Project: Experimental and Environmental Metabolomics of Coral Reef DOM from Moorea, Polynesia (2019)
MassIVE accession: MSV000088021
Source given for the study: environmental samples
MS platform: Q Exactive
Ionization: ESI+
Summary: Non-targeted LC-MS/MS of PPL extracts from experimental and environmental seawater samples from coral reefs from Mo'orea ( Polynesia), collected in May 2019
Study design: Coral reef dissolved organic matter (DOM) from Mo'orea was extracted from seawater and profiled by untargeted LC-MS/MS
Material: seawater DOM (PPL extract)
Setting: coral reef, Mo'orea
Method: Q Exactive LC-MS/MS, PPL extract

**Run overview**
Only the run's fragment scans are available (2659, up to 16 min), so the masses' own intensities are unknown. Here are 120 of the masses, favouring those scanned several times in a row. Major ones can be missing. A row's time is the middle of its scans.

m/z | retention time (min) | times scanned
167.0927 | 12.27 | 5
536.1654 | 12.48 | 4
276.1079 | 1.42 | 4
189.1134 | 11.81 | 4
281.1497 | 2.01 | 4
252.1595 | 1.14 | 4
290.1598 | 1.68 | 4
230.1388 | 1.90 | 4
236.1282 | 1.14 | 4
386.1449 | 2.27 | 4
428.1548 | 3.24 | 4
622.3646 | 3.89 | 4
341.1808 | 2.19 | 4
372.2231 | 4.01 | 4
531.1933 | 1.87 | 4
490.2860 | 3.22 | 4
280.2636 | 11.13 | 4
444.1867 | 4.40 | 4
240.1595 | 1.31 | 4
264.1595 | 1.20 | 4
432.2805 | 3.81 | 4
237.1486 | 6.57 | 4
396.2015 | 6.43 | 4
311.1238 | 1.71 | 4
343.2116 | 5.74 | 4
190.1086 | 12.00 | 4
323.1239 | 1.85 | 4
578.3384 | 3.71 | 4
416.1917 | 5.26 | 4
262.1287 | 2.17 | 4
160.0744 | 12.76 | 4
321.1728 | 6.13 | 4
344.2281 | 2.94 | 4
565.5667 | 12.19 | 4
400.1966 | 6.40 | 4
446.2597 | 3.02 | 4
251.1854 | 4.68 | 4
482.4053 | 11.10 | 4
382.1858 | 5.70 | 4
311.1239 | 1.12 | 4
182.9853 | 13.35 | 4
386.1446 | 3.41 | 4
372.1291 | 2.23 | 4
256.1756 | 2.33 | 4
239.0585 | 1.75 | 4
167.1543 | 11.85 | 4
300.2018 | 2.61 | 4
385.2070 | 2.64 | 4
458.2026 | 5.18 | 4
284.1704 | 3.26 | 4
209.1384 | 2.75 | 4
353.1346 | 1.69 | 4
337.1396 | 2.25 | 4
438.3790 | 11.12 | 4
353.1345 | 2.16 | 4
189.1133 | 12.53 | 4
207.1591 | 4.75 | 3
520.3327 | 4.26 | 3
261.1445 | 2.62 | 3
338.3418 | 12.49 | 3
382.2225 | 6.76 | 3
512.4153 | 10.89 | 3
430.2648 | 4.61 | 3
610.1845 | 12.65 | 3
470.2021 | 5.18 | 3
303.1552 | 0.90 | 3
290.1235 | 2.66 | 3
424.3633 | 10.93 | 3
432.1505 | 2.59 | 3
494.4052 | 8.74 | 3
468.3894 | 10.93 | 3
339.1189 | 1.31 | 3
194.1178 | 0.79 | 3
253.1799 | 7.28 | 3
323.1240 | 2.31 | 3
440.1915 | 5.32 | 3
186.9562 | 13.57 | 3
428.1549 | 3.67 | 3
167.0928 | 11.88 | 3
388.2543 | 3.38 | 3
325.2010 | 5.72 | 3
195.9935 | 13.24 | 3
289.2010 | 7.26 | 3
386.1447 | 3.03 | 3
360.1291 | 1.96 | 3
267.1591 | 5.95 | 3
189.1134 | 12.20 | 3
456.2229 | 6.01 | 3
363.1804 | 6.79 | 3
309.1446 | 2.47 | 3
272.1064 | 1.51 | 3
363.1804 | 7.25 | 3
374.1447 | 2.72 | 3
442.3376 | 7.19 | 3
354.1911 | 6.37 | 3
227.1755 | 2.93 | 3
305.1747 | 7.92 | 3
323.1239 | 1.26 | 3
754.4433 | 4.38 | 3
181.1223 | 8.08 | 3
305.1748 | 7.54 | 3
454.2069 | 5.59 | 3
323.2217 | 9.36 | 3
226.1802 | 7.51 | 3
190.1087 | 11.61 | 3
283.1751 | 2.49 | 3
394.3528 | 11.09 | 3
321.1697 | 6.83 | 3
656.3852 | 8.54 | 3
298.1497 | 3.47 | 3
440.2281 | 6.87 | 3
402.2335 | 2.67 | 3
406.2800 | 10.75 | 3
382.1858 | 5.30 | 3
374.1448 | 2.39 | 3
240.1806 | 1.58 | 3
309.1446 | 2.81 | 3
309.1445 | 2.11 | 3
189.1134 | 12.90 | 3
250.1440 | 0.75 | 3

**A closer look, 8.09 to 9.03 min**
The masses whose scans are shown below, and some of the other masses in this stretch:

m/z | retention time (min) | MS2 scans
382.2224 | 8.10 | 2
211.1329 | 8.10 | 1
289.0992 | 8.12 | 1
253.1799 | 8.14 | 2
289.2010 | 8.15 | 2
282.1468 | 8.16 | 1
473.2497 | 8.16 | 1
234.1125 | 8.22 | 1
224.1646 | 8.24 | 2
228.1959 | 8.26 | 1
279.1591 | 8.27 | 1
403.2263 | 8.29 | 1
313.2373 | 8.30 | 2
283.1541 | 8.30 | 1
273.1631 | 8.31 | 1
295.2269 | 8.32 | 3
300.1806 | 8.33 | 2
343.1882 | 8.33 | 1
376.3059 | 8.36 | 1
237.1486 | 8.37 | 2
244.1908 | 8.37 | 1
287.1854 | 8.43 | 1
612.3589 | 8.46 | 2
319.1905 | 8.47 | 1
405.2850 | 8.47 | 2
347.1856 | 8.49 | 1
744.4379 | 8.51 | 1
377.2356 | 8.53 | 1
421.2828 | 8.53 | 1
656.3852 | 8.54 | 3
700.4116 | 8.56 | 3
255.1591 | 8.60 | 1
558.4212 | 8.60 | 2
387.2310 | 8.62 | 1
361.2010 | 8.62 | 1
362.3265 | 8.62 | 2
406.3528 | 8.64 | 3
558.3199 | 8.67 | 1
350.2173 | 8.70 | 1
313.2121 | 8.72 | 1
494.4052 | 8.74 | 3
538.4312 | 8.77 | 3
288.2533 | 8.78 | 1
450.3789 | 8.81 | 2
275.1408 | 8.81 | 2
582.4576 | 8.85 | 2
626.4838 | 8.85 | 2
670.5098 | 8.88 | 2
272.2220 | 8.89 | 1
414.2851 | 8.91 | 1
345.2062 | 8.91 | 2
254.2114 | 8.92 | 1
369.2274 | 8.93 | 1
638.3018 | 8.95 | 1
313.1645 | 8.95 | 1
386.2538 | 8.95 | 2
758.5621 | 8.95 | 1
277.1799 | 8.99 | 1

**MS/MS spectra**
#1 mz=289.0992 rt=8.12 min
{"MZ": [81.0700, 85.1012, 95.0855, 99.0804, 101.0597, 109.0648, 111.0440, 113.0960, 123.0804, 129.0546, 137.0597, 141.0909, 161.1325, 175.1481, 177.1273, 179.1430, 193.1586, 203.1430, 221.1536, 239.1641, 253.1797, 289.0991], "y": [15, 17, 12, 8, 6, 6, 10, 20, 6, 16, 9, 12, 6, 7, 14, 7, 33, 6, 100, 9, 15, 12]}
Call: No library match. No formula scored well. Fragments with one fitting formula: 161.1325 C12H17+, 137.0597 C8H9O2+, 129.0546 C6H9O3+, 123.0804 C8H11O+, 111.0440 C6H7O2+, 109.0648 C7H9O+, 101.0597 C5H9O2+, 99.0804 C6H11O+, 95.0855 C7H11+, 85.1012 C6H13+, 81.0700 C6H9+.

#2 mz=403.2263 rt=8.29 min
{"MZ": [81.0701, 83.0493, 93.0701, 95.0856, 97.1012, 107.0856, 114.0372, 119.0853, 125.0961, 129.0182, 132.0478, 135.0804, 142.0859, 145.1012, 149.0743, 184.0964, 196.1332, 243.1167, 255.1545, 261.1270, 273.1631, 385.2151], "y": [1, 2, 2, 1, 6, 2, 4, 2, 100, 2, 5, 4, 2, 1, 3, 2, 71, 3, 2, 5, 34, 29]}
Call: Ion C19H35N2O5S+, likely [M+H]+ of C19H34N2O5S; structure open. Class: Fatty Acyls.
Peaks: 97.1012: C7H13+ | 125.0961: C8H13O+ | 132.0478: C5H10NOS+ | 135.0804: C9H11O+ | 196.1332: C11H18NO2+ | 261.1270: C11H21N2O3S+ | 273.1631: C13H25N2O2S+ | 385.2151: C19H33N2O4S+ (loss of H2O)

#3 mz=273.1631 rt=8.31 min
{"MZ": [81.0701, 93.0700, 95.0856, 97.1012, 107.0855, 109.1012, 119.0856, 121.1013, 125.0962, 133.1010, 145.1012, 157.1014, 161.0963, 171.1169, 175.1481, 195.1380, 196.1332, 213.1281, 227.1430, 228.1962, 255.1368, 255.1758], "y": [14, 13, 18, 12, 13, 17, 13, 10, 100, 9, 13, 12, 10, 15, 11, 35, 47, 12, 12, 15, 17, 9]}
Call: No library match. Formula candidates: C13H25N2O2S+, score 0.51. Top candidate: [M+H]+ of C13H24N2O2S. Under C13H25N2O2S+: assigned ions: 196.1332 C11H18NO2+, 195.1380 C12H19O2+, 175.1481 C13H19+, 171.1169 C13H15+, 161.0963 C11H13O+, 157.1014 C12H13+, 145.1012 C11H13+, 133.1010 C10H13+, 125.0962 C8H13O+, 121.1013 C9H13+, 119.0856 C9H11+, 109.1012 C8H13+, 107.0855 C8H11+, 97.1012 C7H13+, 95.0856 C7H11+, 93.0700 C7H9+, 81.0701 C6H9+.

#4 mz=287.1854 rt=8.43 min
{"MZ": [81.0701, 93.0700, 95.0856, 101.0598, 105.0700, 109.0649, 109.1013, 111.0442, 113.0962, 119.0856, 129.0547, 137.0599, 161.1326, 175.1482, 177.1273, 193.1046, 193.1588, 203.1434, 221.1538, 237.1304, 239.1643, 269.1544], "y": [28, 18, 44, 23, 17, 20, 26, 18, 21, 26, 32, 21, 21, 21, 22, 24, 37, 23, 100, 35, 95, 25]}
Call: Tentative composition C15H27O5+.
Peaks: 81.0701: C6H9+ | 93.0700: C7H9+ | 95.0856: C7H11+ | 101.0598: C5H9O2+ | 105.0700: C8H9+ | 109.0649: C7H9O+ | 109.1013: C8H13+ | 111.0442: C6H7O2+ | 113.0962: C7H13O+ | 119.0856: C9H11+ | 129.0547: C6H9O3+ | 137.0599: C8H9O2+ | 161.1326: C12H17+ | 175.1482: C13H19+ | 177.1273: C12H17O+ | 193.1588: C13H21O+ (loss of C2H6O4) | 203.1434: C14H19O+ | 221.1538: C14H21O2+ | 239.1643: C14H23O3+ (loss of CH4O2)

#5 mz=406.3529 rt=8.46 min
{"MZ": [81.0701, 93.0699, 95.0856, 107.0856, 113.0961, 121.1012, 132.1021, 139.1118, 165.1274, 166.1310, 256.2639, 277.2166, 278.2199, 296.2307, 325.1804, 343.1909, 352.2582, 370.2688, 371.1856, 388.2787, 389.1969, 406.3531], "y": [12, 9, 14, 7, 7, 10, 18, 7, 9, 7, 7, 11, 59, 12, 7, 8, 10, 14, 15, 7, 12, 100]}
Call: Tentative composition C22H48NO5+. Another ion of the same compound would help confirm this.

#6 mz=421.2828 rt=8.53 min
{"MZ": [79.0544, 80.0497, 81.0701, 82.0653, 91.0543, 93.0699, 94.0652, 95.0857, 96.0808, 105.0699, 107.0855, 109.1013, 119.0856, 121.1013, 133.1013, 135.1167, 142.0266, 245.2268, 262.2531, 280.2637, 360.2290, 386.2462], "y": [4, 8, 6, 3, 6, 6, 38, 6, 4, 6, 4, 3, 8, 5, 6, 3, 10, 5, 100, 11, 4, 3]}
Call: Ion C20H42N2O5P+, likely [M+H]+ of C20H41N2O5P; structure open. Class: Organic phosphoric acids and derivatives.
Structure candidates for C20H41N2O5P [M+H]+, most likely first: 0.16 CCCCCCCCCC=CCCC=CC(O)C(N)COP(=O)(O)OCCN (in silico) | 0.84 none of these
Peaks: 80.0497: C5H6N+ | 81.0701: C6H9+ | 91.0543: C7H7+ | 93.0699: C7H9+ | 94.0652: C6H8N+ | 95.0857: C7H11+ | 105.0699: C8H9+ | 107.0855: C8H11+ | 119.0856: C9H11+ | 121.1013: C9H13+ | 133.1013: C10H13+ | 142.0266: C2H9NO4P+ | 245.2268: C18H29+ | 262.2531: C18H32N+ | 280.2637: C18H34NO+ | 360.2290: C18H35NO4P+ (loss of C2H7NO)

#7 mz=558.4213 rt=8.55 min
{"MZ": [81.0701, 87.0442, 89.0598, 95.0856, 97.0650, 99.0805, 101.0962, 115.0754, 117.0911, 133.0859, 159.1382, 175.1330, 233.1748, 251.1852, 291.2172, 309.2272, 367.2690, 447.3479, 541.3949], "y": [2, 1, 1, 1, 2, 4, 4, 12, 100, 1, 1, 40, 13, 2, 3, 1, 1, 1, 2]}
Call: [M+NH4]+ of C27H56O10; best candidate, uncertain: PPG (9), CC(O)COC(C)COC(C)COC(C)COC(C)COC(C)COC(C)COC(C)COC(C)CO. Class: Organooxygen compounds.
Structure candidates for C27H56O10 [M+NH4]+, most likely first: 0.67 PPG (9), CC(O)COC(C)COC(C)COC(C)COC(C)COC(C)COC(C)COC(C)COC(C)CO | 0.33 none of these
Peaks: 99.0805: C6H11O+ | 101.0962: C6H13O+ | 115.0754: C6H11O2+ | 117.0911: C6H13O2+ | 175.1330: C9H19O3+ | 233.1748: C12H25O4+

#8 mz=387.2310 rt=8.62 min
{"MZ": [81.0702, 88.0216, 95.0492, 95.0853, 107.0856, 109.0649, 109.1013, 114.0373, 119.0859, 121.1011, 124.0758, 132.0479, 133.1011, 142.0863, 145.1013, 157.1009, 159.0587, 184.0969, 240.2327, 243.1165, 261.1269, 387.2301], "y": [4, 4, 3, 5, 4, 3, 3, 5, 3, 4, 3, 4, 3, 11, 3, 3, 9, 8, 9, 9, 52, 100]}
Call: Ion formula C19H35N2O4S+; adduct and structure open. Another ion of the same compound would help confirm this.
Peaks: 81.0702: C6H9+ | 88.0216: C3H6NS+ | 95.0492: C6H7O+ | 95.0853: C7H11+ | 107.0856: C8H11+ | 109.0649: C7H9O+ | 109.1013: C8H13+ | 114.0373: C5H8NS+ | 119.0859: C9H11+ | 121.1011: C9H13+ | 124.0758: C7H10NO+ | 132.0479: C5H10NOS+ | 133.1011: C10H13+ | 142.0863: C7H12NO2+ | 145.1013: C11H13+ | 157.1009: C12H13+ | 159.0587: C6H11N2OS+ | 184.0969: C9H14NO3+ | 240.2327: C15H30NO+ | 243.1165: C11H19N2O2S+ | 261.1269: C11H21N2O3S+ | 387.2301: C19H35N2O4S+ (precursor)

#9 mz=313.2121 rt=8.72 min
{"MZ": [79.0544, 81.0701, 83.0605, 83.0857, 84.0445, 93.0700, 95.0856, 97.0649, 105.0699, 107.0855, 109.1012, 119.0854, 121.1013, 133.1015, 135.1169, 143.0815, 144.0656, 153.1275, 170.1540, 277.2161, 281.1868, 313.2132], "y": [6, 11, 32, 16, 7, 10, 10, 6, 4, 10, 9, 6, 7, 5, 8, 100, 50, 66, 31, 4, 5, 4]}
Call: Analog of FA 10:1 amide of glutamine; mass difference +14.0157, +CH2. Ion C16H29N2O4+, neutral C16H28N2O4. The formula is firmer than the structure.
Peaks: 79.0544: C6H7+ | 81.0701: C6H9+ | 83.0605: C4H7N2+ | 83.0857: C6H11+ | 84.0445: C4H6NO+ | 93.0700: C7H9+ | 95.0856: C7H11+ | 97.0649: C6H9O+ | 105.0699: C8H9+ | 107.0855: C8H11+ | 109.1012: C8H13+ | 119.0854: C9H11+ | 121.1013: C9H13+ | 133.1015: C10H13+ | 135.1169: C10H15+ | 143.0815: C6H11N2O2+ | 144.0656: C6H10NO3+ | 153.1275: C10H17O+ | 170.1540: C10H20NO+ | 313.2132: C16H29N2O4+ (precursor)

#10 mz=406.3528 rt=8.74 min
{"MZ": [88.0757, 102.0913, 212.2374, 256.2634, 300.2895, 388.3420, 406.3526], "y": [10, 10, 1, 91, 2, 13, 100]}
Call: Likely CCCCCCCCCCCCN(CCO)CCOCCOCCOCCO or a close isomer (C22H47NO5, [M+H]+). Class: Organonitrogen compounds.
Peaks: 88.0757: C4H10NO+ | 102.0913: C5H12NO+ | 256.2634: C16H34NO+ | 388.3420: C22H46NO4+ (loss of H2O) | 406.3526: C22H48NO5+ (precursor)

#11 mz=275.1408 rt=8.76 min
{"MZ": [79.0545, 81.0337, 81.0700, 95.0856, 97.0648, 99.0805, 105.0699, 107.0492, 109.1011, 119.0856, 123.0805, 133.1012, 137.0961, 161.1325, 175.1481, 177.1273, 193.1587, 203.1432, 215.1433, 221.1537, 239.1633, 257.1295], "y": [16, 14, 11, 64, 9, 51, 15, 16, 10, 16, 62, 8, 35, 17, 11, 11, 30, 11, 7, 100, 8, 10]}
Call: Tentative composition C15H24KO2+. Another ion of the same compound would help confirm this.
Peaks: 79.0545: C6H7+ | 81.0337: C5H5O+ | 81.0700: C6H9+ | 95.0856: C7H11+ | 97.0648: C6H9O+ | 99.0805: C6H11O+ | 105.0699: C8H9+ | 107.0492: C7H7O+ | 109.1011: C8H13+ | 119.0856: C9H11+ | 123.0805: C8H11O+ | 133.1012: C10H13+ | 137.0961: C9H13O+ | 161.1325: C12H17+ | 175.1481: C13H19+ (loss of C2H5KO2) | 177.1273: C12H17O+ (loss of C3H7KO) | 193.1587: C13H21O+ (loss of C2H3KO) | 203.1432: C14H19O+ | 221.1537: C14H21O2+ (loss of CH3K) | 257.1295: C15H22KO+ (loss of H2O)

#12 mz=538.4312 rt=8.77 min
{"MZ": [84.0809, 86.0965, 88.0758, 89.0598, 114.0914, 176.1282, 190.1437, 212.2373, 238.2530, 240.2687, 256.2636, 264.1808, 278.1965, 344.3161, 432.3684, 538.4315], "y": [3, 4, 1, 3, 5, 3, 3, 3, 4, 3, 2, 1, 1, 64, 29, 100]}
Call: Ion C28H60NO8+, likely [M+H]+ of C28H59NO8; structure open.
Structure candidates for C28H59NO8 [M+H]+, most likely first: 0.17 CCCCCCCCCCCCN(CCOCCOCCOCCO)CCOCCOCCOCCO | 0.15 CCCCCCCCCCCCN(CCOCCOCCO)CCOCCOCCOCCOCCO (in silico) | 0.68 none of these
Peaks: 84.0809: C5H10N+ | 86.0965: C5H12N+ | 114.0914: C6H12NO+ | 176.1282: C8H18NO3+ | 190.1437: C9H20NO3+ | 212.2373: C14H30N+ | 238.2530: C16H32N+ | 240.2687: C16H34N+ | 344.3161: C20H42NO3+ | 432.3684: C24H50NO5+ | 538.4315: C28H60NO8+ (precursor)

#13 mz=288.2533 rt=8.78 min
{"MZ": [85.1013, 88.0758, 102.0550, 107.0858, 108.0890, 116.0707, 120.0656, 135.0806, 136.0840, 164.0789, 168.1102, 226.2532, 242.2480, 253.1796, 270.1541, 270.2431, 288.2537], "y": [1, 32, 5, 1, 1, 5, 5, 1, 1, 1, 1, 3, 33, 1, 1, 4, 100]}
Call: Ion C16H34NO3+, likely [M+H]+ of C16H33NO3; structure open. Class: Carboxylic acids and derivatives.
Structure candidates for C16H33NO3 [M+H]+, most likely first: 0.12 2-[dodecyl(2-hydroxyethyl)amino]acetic acid, CCCCCCCCCCCCN(CCO)CC(=O)O | 0.88 none of these
Peaks: 88.0758: C4H10NO+ | 102.0550: C4H8NO2+ | 116.0707: C5H10NO2+ | 120.0656: C4H10NO3+ | 226.2532: C15H32N+ (loss of CH2O3) | 242.2480: C15H32NO+ (loss of CH2O2) | 270.2431: C16H32NO2+ (loss of H2O) | 288.2537: C16H34NO3+ (precursor)

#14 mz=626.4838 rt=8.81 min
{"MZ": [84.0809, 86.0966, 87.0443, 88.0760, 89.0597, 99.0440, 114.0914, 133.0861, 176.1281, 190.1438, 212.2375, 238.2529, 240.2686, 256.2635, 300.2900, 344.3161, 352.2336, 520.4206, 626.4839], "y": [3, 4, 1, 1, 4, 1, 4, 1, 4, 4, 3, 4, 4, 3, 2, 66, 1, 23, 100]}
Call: Tentative composition C32H68NO10+.
Structure candidates for C32H67NO10 [M+H]+, most likely first: 0.19 CCCCCCCCCCCCN(CCOCCOCCO)CCOCCOCCOCCOCCOCCOCCO (in silico) | 0.81 none of these
Peaks: 84.0809: C5H10N+ | 86.0966: C5H12N+ | 89.0597: C4H9O2+ | 114.0914: C6H12NO+ | 176.1281: C8H18NO3+ | 190.1438: C9H20NO3+ | 212.2375: C14H30N+ | 238.2529: C16H32N+ | 240.2686: C16H34N+ | 344.3161: C20H42NO3+ | 520.4206: C28H58NO7+ | 626.4839: C32H68NO10+ (precursor)

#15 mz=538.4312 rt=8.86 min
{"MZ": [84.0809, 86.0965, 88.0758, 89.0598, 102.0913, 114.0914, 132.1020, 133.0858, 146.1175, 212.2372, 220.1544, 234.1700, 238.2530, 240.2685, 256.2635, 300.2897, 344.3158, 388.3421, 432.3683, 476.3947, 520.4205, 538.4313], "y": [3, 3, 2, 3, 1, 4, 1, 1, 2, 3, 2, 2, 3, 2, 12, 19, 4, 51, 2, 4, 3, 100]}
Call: Likely CCCCCCCCCCCCN(CCOCCOCCOCCO)CCOCCOCCOCCO or a close isomer (C28H59NO8, [M+H]+). Class: Organonitrogen compounds.
Peaks: 84.0809: C5H10N+ | 86.0965: C5H12N+ | 114.0914: C6H12NO+ | 212.2372: C14H30N+ | 220.1544: C10H22NO4+ | 238.2530: C16H32N+ | 240.2685: C16H34N+ | 256.2635: C16H34NO+ | 300.2897: C18H38NO2+ | 344.3158: C20H42NO3+ | 388.3421: C22H46NO4+ | 476.3947: C26H54NO6+ (loss of C2H6O2) | 520.4205: C28H58NO7+ (loss of H2O) | 538.4313: C28H60NO8+ (precursor)

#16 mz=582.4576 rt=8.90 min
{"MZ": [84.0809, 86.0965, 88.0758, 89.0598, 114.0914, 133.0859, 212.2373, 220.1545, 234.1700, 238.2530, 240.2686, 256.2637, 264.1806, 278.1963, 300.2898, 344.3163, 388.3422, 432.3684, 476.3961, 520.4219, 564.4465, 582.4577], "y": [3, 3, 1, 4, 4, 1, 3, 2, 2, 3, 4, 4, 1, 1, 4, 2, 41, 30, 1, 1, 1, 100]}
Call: Tentative composition C30H64NO9+.
Structure candidates for C30H63NO9 [M+H]+, most likely first: 0.22 CCCCCCCCCCCCN(CCOCCOCCOCCO)CCOCCOCCOCCOCCO (in silico) | 0.78 none of these
Peaks: 84.0809: C5H10N+ | 86.0965: C5H12N+ | 89.0598: C4H9O2+ | 114.0914: C6H12NO+ | 212.2373: C14H30N+ | 238.2530: C16H32N+ | 240.2686: C16H34N+ | 256.2637: C16H34NO+ | 300.2898: C18H38NO2+ | 344.3163: C20H42NO3+ | 388.3422: C22H46NO4+ | 432.3684: C24H50NO5+ | 582.4577: C30H64NO9+ (precursor)

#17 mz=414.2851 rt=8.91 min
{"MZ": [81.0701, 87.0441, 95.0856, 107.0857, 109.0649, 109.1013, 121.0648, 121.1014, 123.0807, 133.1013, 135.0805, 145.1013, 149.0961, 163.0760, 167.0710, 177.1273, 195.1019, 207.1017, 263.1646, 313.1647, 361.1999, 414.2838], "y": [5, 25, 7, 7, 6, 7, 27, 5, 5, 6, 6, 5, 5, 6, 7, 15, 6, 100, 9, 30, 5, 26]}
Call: Ion C22H40NO6+, likely [M+NH4]+ of C22H36O6; structure open.
Peaks: 81.0701: C6H9+ | 87.0441: C4H7O2+ | 95.0856: C7H11+ | 107.0857: C8H11+ | 109.0649: C7H9O+ | 109.1013: C8H13+ | 121.0648: C8H9O+ | 121.1014: C9H13+ | 123.0807: C8H11O+ | 133.1013: C10H13+ | 135.0805: C9H11O+ | 145.1013: C11H13+ | 149.0961: C10H13O+ | 163.0760: C10H11O2+ | 167.0710: C9H11O3+ | 177.1273: C12H17O+ | 195.1019: C11H15O3+ | 207.1017: C12H15O3+ | 313.1647: C16H25O6+ | 414.2838: C22H40NO6+ (precursor)

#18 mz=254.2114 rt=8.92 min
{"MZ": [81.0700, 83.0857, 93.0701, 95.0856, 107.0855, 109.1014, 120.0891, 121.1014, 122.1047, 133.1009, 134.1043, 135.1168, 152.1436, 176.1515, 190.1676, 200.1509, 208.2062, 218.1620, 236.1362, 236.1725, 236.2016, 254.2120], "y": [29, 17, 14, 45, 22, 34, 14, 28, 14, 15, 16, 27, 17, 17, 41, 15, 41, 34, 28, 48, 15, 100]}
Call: Ion formula C15H28NO2+; adduct and structure open.
Peaks: 81.0700: C6H9+ | 83.0857: C6H11+ | 93.0701: C7H9+ | 95.0856: C7H11+ | 107.0855: C8H11+ | 109.1014: C8H13+ | 121.1014: C9H13+ | 133.1009: C10H13+ | 135.1168: C10H15+ | 152.1436: C10H18N+ | 208.2062: C14H26N+ (loss of CH2O2) | 236.2016: C15H26NO+ (loss of H2O) | 254.2120: C15H28NO2+ (precursor)

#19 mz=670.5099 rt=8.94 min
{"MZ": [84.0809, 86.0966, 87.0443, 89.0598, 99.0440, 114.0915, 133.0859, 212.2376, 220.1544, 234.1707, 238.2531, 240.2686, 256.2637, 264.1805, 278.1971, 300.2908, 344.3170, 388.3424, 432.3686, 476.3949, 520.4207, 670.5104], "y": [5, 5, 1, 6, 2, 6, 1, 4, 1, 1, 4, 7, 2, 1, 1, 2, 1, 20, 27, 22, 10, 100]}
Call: Tentative composition C34H72NO11+. A better scan would help confirm this.
Structure candidates for C34H71NO11 [M+H]+, most likely first: 0.06 CCCCCCCCCCCCN(CCOCCO)CCOCCOCCOCCOCCOCCOCCOCCOCCO (in silico) | 0.05 CCCCCCCCCCCCN(CCOCCOCCO)CCOCCOCCOCCOCCOCCOCCOCCO (in silico) | 0.89 none of these
Peaks: 84.0809: C5H10N+ | 86.0966: C5H12N+ | 89.0598: C4H9O2+ | 99.0440: C5H7O2+ | 114.0915: C6H12NO+ | 212.2376: C14H30N+ | 238.2531: C16H32N+ | 240.2686: C16H34N+ | 256.2637: C16H34NO+ | 300.2908: C18H38NO2+ | 388.3424: C22H46NO4+ | 432.3686: C24H50NO5+ | 476.3949: C26H54NO6+ | 520.4207: C28H58NO7+ | 670.5104: C34H72NO11+ (precursor)

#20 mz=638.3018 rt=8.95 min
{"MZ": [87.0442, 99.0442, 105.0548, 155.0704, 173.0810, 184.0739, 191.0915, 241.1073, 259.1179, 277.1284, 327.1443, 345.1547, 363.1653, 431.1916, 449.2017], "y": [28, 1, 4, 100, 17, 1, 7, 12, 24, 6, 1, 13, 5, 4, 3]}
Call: [M+NH4]+ of C28H44O15, probably CC(O)CC(=O)OC(C)CC(=O)OC(C)CC(=O)OC(C)CC(=O)OC(C)CC(=O)OC(C)CC(=O)OC(C)CC(=O)O. Class: Carboxylic acids and derivatives.
Structure candidates for C28H44O15 [M+NH4]+, most likely first: 0.75 CC(O)CC(=O)OC(C)CC(=O)OC(C)CC(=O)OC(C)CC(=O)OC(C)CC(=O)OC(C)CC(=O)OC(C)CC(=O)O | 0.25 none of these
Peaks: 87.0442: C4H7O2+ | 105.0548: C4H9O3+ | 155.0704: C8H11O3+ | 173.0810: C8H13O4+ | 191.0915: C8H15O5+ | 241.1073: C12H17O5+ | 259.1179: C12H19O6+ | 277.1284: C12H21O7+ | 345.1547: C16H25O8+ | 363.1653: C16H27O9+

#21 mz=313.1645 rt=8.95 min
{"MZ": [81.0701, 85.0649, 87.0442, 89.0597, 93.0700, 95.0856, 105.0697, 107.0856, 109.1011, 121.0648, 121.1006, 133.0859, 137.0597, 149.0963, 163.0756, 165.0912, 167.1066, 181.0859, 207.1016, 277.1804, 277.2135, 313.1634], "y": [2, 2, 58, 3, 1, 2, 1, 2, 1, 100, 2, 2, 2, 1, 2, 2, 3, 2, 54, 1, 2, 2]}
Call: Ion C16H25O6+, likely [M+H]+ of C16H24O6; structure open.
Structure candidates for C16H24O6 [M+H]+, most likely first: 0.16 COc1ccc(CCC(=O)OCCOCCOCCO)cc1 (in silico) | 0.84 none of these
Peaks: 87.0442: C4H7O2+ | 121.0648: C8H9O+ | 207.1016: C12H15O3+ | 313.1634: C16H25O6+ (precursor)

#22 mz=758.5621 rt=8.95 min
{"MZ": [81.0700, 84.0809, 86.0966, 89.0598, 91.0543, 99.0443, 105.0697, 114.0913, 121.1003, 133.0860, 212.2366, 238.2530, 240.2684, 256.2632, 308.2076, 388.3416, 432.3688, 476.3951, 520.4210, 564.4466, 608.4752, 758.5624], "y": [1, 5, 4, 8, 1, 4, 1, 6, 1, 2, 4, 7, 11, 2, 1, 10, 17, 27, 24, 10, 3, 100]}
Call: Tentative composition C38H80NO13+.
Structure candidates for C38H79NO13 [M+H]+, most likely first: 0.09 CCCCCCCCCCCCN(CCOCCOCCOCCOCCO)CCOCCOCCOCCOCCOCCOCCOCCO (in silico) | 0.05 CCCCCCCCCCCCN(CCOCCOCCOCCOCCOCCO)CCOCCOCCOCCOCCOCCOCCO (in silico) | 0.86 none of these
Peaks: 81.0700: C6H9+ | 84.0809: C5H10N+ | 86.0966: C5H12N+ | 89.0598: C4H9O2+ | 91.0543: C7H7+ | 99.0443: C5H7O2+ | 105.0697: C8H9+ | 114.0913: C6H12NO+ | 133.0860: C6H13O3+ | 212.2366: C14H30N+ | 238.2530: C16H32N+ | 240.2684: C16H34N+ | 256.2632: C16H34NO+ | 308.2076: C14H30NO6+ | 388.3416: C22H46NO4+ | 432.3688: C24H50NO5+ | 476.3951: C26H54NO6+ | 520.4210: C28H58NO7+ | 564.4466: C30H62NO8+ | 608.4752: C32H66NO9+ | 758.5624: C38H80NO13+ (precursor)

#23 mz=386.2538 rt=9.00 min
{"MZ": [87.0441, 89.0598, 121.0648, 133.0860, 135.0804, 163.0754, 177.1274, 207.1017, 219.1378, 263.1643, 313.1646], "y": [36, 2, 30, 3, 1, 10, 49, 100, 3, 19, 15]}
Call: [M+NH4]+ of C20H32O6, probably Cc1cc(CCC(=O)OCCOCCOCCO)cc(C(C)(C)C)c1O. Class: Benzene and substituted derivatives.
Structure candidates for C20H32O6 [M+NH4]+, most likely first: 0.80 Cc1cc(CCC(=O)OCCOCCOCCO)cc(C(C)(C)C)c1O | 0.20 none of these
Peaks: 87.0441: C4H7O2+ | 121.0648: C8H9O+ | 163.0754: C10H11O2+ | 177.1274: C12H17O+ | 207.1017: C12H15O3+ | 313.1646: C16H25O6+ (loss of C4H11N)

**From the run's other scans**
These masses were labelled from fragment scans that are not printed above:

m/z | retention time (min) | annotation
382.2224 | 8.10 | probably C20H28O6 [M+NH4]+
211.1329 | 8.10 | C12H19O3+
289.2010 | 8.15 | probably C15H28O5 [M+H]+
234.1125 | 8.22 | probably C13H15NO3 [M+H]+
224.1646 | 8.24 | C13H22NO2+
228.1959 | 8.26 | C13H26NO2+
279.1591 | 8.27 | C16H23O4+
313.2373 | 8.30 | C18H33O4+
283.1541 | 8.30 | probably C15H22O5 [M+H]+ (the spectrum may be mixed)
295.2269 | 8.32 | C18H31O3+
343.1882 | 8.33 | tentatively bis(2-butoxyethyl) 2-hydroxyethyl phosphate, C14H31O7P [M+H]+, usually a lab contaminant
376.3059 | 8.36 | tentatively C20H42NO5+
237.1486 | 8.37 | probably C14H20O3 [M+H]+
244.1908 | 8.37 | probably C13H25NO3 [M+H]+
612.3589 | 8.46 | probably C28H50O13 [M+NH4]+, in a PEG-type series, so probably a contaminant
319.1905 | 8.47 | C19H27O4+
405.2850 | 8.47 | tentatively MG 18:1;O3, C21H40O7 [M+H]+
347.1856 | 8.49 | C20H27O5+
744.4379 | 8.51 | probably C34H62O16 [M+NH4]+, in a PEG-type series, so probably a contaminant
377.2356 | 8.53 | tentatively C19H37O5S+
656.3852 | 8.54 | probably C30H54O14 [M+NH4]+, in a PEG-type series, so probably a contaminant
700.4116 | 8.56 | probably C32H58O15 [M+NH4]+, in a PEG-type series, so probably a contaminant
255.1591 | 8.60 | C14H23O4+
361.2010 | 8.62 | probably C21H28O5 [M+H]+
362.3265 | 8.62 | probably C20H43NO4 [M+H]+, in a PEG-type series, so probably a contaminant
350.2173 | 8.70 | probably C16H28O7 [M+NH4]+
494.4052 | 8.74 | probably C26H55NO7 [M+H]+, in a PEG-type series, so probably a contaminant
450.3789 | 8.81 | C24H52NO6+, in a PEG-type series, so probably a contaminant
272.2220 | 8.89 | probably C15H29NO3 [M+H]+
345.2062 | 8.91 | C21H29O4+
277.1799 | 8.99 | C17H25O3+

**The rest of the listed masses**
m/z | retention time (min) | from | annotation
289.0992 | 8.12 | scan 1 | unknown
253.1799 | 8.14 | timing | probably [M+H-2H2O]+ of the molecule that gives 289.2010 (C15H28O5)
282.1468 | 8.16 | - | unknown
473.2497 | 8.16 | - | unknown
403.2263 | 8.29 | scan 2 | probably C19H34N2O5S [M+H]+
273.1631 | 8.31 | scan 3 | unknown
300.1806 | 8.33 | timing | probably [M+NH4]+ of the molecule that gives 283.1541 (C15H22O5)
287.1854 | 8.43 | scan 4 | tentatively C15H27O5+
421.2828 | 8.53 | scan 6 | probably C20H41N2O5P [M+H]+
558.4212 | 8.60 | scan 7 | tentatively PPG (9), C27H56O10 [M+NH4]+, usually a lab contaminant
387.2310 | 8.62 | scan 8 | probably C19H35N2O4S+
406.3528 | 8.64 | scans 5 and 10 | likely CCCCCCCCCCCCN(CCO)CCOCCOCCOCCO or an isomer, C22H47NO5 [M+H]+, usually a lab contaminant
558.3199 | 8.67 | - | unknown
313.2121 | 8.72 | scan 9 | C16H29N2O4+
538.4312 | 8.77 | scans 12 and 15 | likely CCCCCCCCCCCCN(CCOCCOCCOCCO)CCOCCOCCOCCO or an isomer, C28H59NO8 [M+H]+, usually a lab contaminant
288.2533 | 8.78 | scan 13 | probably C16H33NO3 [M+H]+
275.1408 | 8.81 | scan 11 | tentatively C15H24KO2+
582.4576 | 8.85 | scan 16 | tentatively C30H64NO9+, in a PEG-type series, so probably a contaminant
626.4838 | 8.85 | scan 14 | tentatively C32H68NO10+, in a PEG-type series, so probably a contaminant
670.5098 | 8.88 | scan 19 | tentatively C34H72NO11+, in a PEG-type series, so probably a contaminant
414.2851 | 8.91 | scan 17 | probably C22H36O6 [M+NH4]+
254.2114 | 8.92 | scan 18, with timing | probably [M+H-H2O]+ of the molecule that gives 272.2220 (C15H29NO3)
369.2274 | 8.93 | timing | probably [M+H]+ of the molecule that gives 386.2538 (likely Cc1cc(CCC(=O)OCCOCCOCCO)cc(C(C)(C)C)c1O), usually a lab contaminant
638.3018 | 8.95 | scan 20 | likely CC(O)CC(=O)OC(C)CC(=O)OC(C)CC(=O)OC(C)CC(=O)OC(C)CC(=O)OC(C)CC(=O)OC(C)CC(=O)O, C28H44O15 [M+NH4]+, usually a lab contaminant
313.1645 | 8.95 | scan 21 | probably C16H24O6 [M+H]+
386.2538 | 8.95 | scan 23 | likely Cc1cc(CCC(=O)OCCOCCOCCO)cc(C(C)(C)C)c1O, C20H32O6 [M+NH4]+, usually a lab contaminant
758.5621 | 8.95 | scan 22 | tentatively C38H80NO13+, in a PEG-type series, so probably a contaminant

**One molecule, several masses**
- At 8.15 min, 2 masses probably come from one molecule, C15H28O5: 289.2010 [M+H]+ and 253.1799 [M+H-2H2O]+.
- At 8.30 min, 2 masses probably come from one molecule, C15H22O5: 283.1541 [M+H]+ and 300.1806 [M+NH4]+.
- At 8.89 min, 2 masses probably come from one molecule, C15H29NO3: 272.2220 [M+H]+ and 254.2114 [M+H-H2O]+.
- At 8.95 min, 2 masses probably come from one molecule, likely Cc1cc(CCC(=O)OCCOCCOCCO)cc(C(C)(C)C)c1O (C20H32O6), usually a lab contaminant: 386.2538 [M+NH4]+ and 369.2274 [M+H]+.